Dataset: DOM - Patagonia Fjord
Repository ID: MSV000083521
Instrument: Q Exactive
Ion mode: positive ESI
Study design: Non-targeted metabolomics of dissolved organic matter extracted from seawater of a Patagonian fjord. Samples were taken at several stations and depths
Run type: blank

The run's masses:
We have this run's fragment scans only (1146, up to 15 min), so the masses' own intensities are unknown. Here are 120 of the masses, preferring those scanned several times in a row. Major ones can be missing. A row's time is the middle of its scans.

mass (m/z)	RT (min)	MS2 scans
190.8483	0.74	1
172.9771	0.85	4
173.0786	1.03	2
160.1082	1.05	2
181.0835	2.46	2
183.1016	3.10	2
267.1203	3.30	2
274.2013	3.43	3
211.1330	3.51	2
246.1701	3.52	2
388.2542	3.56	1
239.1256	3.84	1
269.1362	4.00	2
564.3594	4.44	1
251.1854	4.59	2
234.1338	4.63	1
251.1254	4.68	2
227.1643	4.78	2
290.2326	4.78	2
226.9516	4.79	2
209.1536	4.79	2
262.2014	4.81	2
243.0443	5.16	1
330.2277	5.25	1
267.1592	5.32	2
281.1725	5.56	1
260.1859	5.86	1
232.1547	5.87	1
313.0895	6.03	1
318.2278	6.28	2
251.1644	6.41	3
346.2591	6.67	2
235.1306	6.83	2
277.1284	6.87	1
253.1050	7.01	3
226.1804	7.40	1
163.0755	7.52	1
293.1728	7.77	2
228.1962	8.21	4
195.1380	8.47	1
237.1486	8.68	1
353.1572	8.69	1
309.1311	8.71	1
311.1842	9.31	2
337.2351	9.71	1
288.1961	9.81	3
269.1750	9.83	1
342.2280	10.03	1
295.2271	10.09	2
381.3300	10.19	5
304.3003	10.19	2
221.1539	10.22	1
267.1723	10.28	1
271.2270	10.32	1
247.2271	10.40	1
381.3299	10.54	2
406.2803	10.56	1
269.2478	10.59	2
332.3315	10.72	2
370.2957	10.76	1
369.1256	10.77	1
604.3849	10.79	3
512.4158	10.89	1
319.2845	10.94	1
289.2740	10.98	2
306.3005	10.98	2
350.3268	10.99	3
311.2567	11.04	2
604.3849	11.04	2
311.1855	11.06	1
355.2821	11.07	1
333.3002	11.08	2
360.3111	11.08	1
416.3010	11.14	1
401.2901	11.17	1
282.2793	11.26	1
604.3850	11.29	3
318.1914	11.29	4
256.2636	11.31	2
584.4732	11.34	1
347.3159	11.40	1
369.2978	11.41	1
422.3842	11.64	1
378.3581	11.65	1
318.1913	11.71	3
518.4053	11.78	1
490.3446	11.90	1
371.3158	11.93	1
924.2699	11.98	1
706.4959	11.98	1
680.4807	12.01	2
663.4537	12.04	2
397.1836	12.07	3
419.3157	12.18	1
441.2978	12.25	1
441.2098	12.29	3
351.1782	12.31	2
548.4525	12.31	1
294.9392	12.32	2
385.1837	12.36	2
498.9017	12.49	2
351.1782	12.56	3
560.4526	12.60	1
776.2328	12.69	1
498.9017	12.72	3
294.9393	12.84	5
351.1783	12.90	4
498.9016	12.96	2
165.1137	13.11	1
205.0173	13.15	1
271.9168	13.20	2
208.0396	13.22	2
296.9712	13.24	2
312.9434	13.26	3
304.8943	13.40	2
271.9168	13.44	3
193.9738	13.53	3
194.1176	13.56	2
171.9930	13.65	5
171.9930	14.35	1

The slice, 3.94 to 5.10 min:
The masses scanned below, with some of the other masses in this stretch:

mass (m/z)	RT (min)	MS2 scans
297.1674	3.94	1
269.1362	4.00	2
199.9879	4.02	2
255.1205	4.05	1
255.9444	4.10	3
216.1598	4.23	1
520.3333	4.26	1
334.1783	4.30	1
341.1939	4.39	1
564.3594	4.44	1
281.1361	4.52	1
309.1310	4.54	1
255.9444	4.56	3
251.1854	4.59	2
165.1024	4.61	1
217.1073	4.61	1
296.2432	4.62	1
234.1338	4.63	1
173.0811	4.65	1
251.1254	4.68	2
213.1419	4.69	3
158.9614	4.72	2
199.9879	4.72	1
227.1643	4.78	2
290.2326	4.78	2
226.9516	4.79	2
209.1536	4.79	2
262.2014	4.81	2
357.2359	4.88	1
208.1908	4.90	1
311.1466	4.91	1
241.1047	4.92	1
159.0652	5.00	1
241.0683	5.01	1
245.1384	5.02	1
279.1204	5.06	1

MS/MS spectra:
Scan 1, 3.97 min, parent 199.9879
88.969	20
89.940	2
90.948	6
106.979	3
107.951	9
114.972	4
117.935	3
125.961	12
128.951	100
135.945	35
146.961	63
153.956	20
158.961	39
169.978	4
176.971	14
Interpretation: Likely inorganic or metal-containing ion. Confidence 0.80.

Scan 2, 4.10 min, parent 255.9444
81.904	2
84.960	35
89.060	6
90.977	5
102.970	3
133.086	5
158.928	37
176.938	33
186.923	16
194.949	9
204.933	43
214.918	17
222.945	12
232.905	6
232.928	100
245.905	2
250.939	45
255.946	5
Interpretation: Likely inorganic or metal-containing ion. Confidence 0.80.

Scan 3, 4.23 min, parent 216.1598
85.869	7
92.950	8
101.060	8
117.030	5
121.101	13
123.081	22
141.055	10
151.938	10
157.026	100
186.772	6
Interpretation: Ion formula probably C11H22NO3+. Much of the strong signal is not assigned to this ion.

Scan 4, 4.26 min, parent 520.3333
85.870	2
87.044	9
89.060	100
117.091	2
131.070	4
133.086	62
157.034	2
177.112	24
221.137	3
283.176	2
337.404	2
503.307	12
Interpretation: Level 2: undecaethylene glycol | C22H46O12 | [M+NH4]+ | OCCOCCOCCOCCOCCOCCOCCOCCOCCOCCOCCO. Belongs to Organic oxygen compounds / Organooxygen compounds.
Peak formulas, by exact mass: 503.307 C22H47O12+ (loss of NH3); 177.112 C8H17O4+ (piece *CCOCCOCCOCCO); 133.086 C6H13O3+ (piece *CCOCCOCCO); 131.070 C6H11O3+; 89.060 C4H9O2+ (piece *CCOCCO); 87.044 C4H7O2+

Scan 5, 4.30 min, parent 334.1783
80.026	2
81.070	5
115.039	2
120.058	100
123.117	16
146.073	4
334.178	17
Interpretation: Likely formula C16H28ClNO4 ([M+H]+, ion C16H29ClNO4+). Confidence 0.77.
Chance of each structure for C16H28ClNO4 [M+H]+: CC1(C)CC(OC(=O)CCCC(=O)O)CC(C)(C)N1CCCl (in silico) (14%); something else (86%)
Peak formulas, by exact mass: 334.178 precursor; 123.117 C9H15+; 120.058 C5H11ClN+; 81.070 C6H9+

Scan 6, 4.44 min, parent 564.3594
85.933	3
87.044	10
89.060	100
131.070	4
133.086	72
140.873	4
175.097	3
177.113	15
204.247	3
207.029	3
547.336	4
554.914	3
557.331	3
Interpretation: [M+NH4]+ of C24H50O13. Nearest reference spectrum dodecaethylene glycol, OCCOCCOCCOCCOCCOCCOCCOCCOCCOCCOCCOCCO; the fit is partial, so an isomer is as likely. (Organic oxygen compounds / Organooxygen compounds).
Peak formulas, by exact mass: 177.113 C8H17O4+; 175.097 C8H15O4+; 133.086 C6H13O3+; 131.070 C6H11O3+; 89.060 C4H9O2+; 87.044 C4H7O2+

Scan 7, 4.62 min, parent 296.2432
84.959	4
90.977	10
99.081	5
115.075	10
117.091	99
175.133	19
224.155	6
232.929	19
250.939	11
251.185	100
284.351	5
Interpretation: Tentatively CCOCC(C)OCC(C)OCC(C)OCC(C)O (C14H30O5, [M+NH4]+). Confidence 0.60. Likely class: Organooxygen compounds.
Chance of each structure for C14H30O5 [M+NH4]+: CCOCC(C)OCC(C)OCC(C)OCC(C)O (60%); 2-[2-[2-(2-ethoxypropoxy)propoxy]propoxy]propan-1-ol, CCOC(C)COC(C)COC(C)COC(C)CO (6%); something else (34%)
Peak formulas, by exact mass: 251.185 C12H27O5+ (loss of C2H7N); 117.091 C6H13O2+; 115.075 C6H11O2+; 99.081 C6H11O+

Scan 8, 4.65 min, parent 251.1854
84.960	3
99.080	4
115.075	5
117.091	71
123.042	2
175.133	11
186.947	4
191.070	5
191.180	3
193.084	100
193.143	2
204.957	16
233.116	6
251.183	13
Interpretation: Likely formula C12H26O5 ([M+H]+, ion C12H27O5+).

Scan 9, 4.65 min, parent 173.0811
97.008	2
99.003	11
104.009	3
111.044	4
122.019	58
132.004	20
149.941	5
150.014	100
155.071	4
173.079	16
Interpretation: Composition C8H13O4+; not identified further. This scan alone may not settle the call. Much of the strong signal is not assigned to this ion.

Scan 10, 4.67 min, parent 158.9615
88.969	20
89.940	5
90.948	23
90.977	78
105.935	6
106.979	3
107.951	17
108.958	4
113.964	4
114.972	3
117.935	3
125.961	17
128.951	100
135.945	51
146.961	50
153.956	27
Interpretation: Likely salt cluster ion. Confidence 0.80.

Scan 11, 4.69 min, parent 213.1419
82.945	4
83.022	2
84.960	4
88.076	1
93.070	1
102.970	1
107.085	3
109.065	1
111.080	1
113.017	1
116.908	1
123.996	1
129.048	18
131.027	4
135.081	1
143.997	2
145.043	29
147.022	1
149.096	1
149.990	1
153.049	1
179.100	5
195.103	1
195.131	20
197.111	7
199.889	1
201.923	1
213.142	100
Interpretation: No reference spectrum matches. No confident formula. Mass differences fit H2O to 195.131.

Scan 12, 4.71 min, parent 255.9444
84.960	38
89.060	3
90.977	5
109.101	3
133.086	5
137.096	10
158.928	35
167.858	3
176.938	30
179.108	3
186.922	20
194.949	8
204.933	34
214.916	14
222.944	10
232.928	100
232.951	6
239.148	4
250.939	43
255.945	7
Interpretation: Likely inorganic or metal-containing ion. Confidence 0.80.

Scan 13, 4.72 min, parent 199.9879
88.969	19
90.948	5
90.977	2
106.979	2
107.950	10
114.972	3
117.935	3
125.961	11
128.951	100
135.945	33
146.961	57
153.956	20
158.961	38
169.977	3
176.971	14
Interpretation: Likely inorganic or metal-containing ion. Confidence 0.80.

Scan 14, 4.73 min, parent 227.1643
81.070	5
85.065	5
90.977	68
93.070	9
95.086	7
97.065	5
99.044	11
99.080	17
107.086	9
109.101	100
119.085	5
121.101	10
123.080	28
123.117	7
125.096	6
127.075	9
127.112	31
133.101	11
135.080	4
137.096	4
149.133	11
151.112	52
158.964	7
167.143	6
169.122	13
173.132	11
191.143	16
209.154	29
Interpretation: Composition C13H23O3+; not identified further. Confidence 1.00.
Peak formulas, by exact mass: 209.154 C13H21O2+ (loss of H2O); 191.143 C13H19O+ (loss of 2 H2O); 173.132 C13H17+ (loss of 3 H2O); 169.122 C10H17O2+ (loss of C3H6O); 167.143 C11H19O+ (loss of C2H4O2); 151.112 C10H15O+ (loss of C3H8O2); 149.133 C11H17+ (loss of C2H6O3); 137.096 C9H13O+ (loss of C4H10O2); 133.101 C10H13+; 127.112 C8H15O+; 127.075 C7H11O2+; 125.096 C8H13O+; 123.117 C9H15+; 123.080 C8H11O+; 121.101 C9H13+; 119.085 C9H11+; 109.101 C8H13+; 107.086 C8H11+; 99.080 C6H11O+; 99.044 C5H7O2+; 97.065 C6H9O+; 95.086 C7H11+; 93.070 C7H9+; 85.065 C5H9O+; 81.070 C6H9+

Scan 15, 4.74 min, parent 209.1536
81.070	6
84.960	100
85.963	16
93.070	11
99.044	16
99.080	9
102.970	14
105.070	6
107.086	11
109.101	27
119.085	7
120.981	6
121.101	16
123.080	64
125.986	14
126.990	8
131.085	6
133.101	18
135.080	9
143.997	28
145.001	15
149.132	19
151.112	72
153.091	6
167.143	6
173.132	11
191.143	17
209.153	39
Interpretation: Composition C13H21O2+; not identified further. Another ion of the same compound would help confirm this. Confidence 0.95.
Peak formulas, by exact mass: 209.153 precursor; 191.143 C13H19O+ (loss of H2O); 173.132 C13H17+ (loss of 2 H2O); 167.143 C11H19O+ (loss of C2H2O); 153.091 C9H13O2+ (loss of C4H8); 151.112 C10H15O+ (loss of C3H6O); 149.132 C11H17+ (loss of C2H4O2); 135.080 C9H11O+ (loss of C4H10O); 133.101 C10H13+ (loss of C3H8O2); 131.085 C10H11+; 123.080 C8H11O+ (loss of C5H10O); 121.101 C9H13+ (loss of C4H8O2); 119.085 C9H11+ (loss of C4H10O2); 109.101 C8H13+; 107.086 C8H11+; 105.070 C8H9+; 99.080 C6H11O+; 99.044 C5H7O2+; 93.070 C7H9+; 81.070 C6H9+

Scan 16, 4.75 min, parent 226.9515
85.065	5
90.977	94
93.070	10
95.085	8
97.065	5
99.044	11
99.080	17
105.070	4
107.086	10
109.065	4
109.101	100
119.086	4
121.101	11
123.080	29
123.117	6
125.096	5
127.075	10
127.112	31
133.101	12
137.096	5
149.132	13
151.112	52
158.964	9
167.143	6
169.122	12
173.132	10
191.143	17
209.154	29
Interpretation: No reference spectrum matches. No confident formula.

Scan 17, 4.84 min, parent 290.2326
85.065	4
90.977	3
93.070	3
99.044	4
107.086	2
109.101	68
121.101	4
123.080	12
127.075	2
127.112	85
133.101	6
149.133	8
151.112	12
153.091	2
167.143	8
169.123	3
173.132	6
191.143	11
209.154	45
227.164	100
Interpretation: Ion formula probably C15H32NO4+. Confidence 0.85.
Peak formulas, by exact mass: 227.164 C13H23O3+; 209.154 C13H21O2+; 191.143 C13H19O+; 173.132 C13H17+; 151.112 C10H15O+; 149.133 C11H17+; 133.101 C10H13+; 127.112 C8H15O+; 123.080 C8H11O+; 109.101 C8H13+

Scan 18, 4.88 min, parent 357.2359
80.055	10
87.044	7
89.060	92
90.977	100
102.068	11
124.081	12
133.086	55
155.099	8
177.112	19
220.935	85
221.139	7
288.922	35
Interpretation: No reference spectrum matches. No confident formula.

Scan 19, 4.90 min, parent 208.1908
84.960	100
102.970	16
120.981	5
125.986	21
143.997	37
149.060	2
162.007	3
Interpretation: Ion formula probably C10H26NO3+. This spectrum alone may not be enough to confirm it. Much of the strong signal is not assigned to this ion.

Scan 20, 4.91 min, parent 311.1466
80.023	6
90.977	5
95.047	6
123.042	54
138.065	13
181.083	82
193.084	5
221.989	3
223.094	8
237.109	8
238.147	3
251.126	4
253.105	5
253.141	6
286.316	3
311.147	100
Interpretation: Ion formula probably C14H24NaO6+. Confidence 0.53.
Peak formulas, by exact mass: 311.147 precursor; 253.141 C12H22NaO4+ (loss of C2H2O2); 253.105 C11H18NaO5+ (loss of C3H6O); 251.126 C12H20NaO4+ (loss of C2H4O2); 237.109 C11H18NaO4+ (loss of C3H6O2); 223.094 C10H16NaO4+ (loss of C4H8O2); 193.084 C9H14NaO3+; 181.083 C8H14NaO3+; 123.042 C5H8NaO2+; 95.047 C4H8NaO+

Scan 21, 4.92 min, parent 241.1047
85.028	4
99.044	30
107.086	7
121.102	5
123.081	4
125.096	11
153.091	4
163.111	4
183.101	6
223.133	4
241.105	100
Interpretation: Ion formula probably C10H18NaO5+. Another ion of the same compound would help confirm this. Confidence 0.81.
Peak formulas, by exact mass: 241.105 precursor; 183.101 C10H15O3+; 153.091 C9H13O2+; 125.096 C8H13O+; 123.081 C8H11O+; 121.102 C9H13+; 107.086 C8H11+; 99.044 C5H7O2+; 85.028 C4H5O2+

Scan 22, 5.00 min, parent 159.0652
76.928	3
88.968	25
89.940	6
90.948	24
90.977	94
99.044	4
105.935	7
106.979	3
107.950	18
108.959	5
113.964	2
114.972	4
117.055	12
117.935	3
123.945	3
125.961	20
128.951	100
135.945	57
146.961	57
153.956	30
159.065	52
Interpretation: Composition C7H11O4+; not identified further. May be an in-source fragment. Much of the strong signal is not assigned to this ion.

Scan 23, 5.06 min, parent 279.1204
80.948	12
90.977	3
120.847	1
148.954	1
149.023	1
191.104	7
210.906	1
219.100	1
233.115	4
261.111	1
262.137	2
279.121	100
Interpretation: Ion formula probably C13H20NaO5+. Another ion of the same compound would help confirm this.

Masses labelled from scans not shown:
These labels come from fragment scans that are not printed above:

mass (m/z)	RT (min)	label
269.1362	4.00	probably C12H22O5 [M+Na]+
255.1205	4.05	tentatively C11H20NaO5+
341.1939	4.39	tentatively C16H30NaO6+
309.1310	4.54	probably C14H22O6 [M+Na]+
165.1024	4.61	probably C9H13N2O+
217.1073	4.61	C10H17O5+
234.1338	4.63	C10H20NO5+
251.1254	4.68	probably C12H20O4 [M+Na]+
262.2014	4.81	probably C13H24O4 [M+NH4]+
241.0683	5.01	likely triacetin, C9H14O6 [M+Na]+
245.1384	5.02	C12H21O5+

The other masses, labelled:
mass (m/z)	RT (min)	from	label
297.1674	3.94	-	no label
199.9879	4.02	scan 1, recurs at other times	probably an inorganic or metal-containing ion (perhaps background, or a peak's tail)
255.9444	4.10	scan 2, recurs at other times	probably an inorganic or metal-containing ion (perhaps background, or a peak's tail)
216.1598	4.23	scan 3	tentatively C11H22NO3+ (the spectrum may be mixed)
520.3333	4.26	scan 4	putatively undecaethylene glycol, C22H46O12 [M+NH4]+, usually a lab contaminant
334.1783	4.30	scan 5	probably C16H28ClNO4 [M+H]+
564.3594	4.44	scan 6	tentatively dodecaethylene glycol or an isomer, C24H50O13 [M+NH4]+, usually a lab contaminant
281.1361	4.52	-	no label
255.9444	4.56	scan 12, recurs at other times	probably an inorganic or metal-containing ion (perhaps background, or a peak's tail)
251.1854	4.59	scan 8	probably C12H26O5 [M+H]+
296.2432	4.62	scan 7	tentatively CCOCC(C)OCC(C)OCC(C)OCC(C)O, C14H30O5 [M+NH4]+, usually a lab contaminant
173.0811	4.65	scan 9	probably C8H13O4+ (the spectrum may be mixed)
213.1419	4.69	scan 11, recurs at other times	no label (perhaps background, or a peak's tail)
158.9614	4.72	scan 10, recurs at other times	probably a salt cluster ion (perhaps background, or a peak's tail)
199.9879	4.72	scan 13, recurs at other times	probably an inorganic or metal-containing ion (perhaps background, or a peak's tail)
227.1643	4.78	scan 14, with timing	probably [M+H-H2O]+ of the molecule that gives 262.2014 (C13H24O4)
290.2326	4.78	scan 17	tentatively C15H32NO4+
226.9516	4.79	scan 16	no label
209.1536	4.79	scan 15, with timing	probably [M+H-2H2O]+ of the molecule that gives 262.2014 (C13H24O4)
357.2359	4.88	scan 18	no label
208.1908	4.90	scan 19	tentatively C10H26NO3+ (the spectrum may be mixed)
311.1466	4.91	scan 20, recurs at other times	tentatively C14H24NaO6+ (perhaps background, or a peak's tail)
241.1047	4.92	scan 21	tentatively C10H18NaO5+
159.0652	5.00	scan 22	probably C7H11O4+ (the spectrum may be mixed)
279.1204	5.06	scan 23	tentatively C13H20NaO5+

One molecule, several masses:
- At 4.81 min, 3 masses probably come from one molecule, C13H24O4: 262.2014 [M+NH4]+, 227.1643 [M+H-H2O]+ and 209.1536 [M+H-2H2O]+.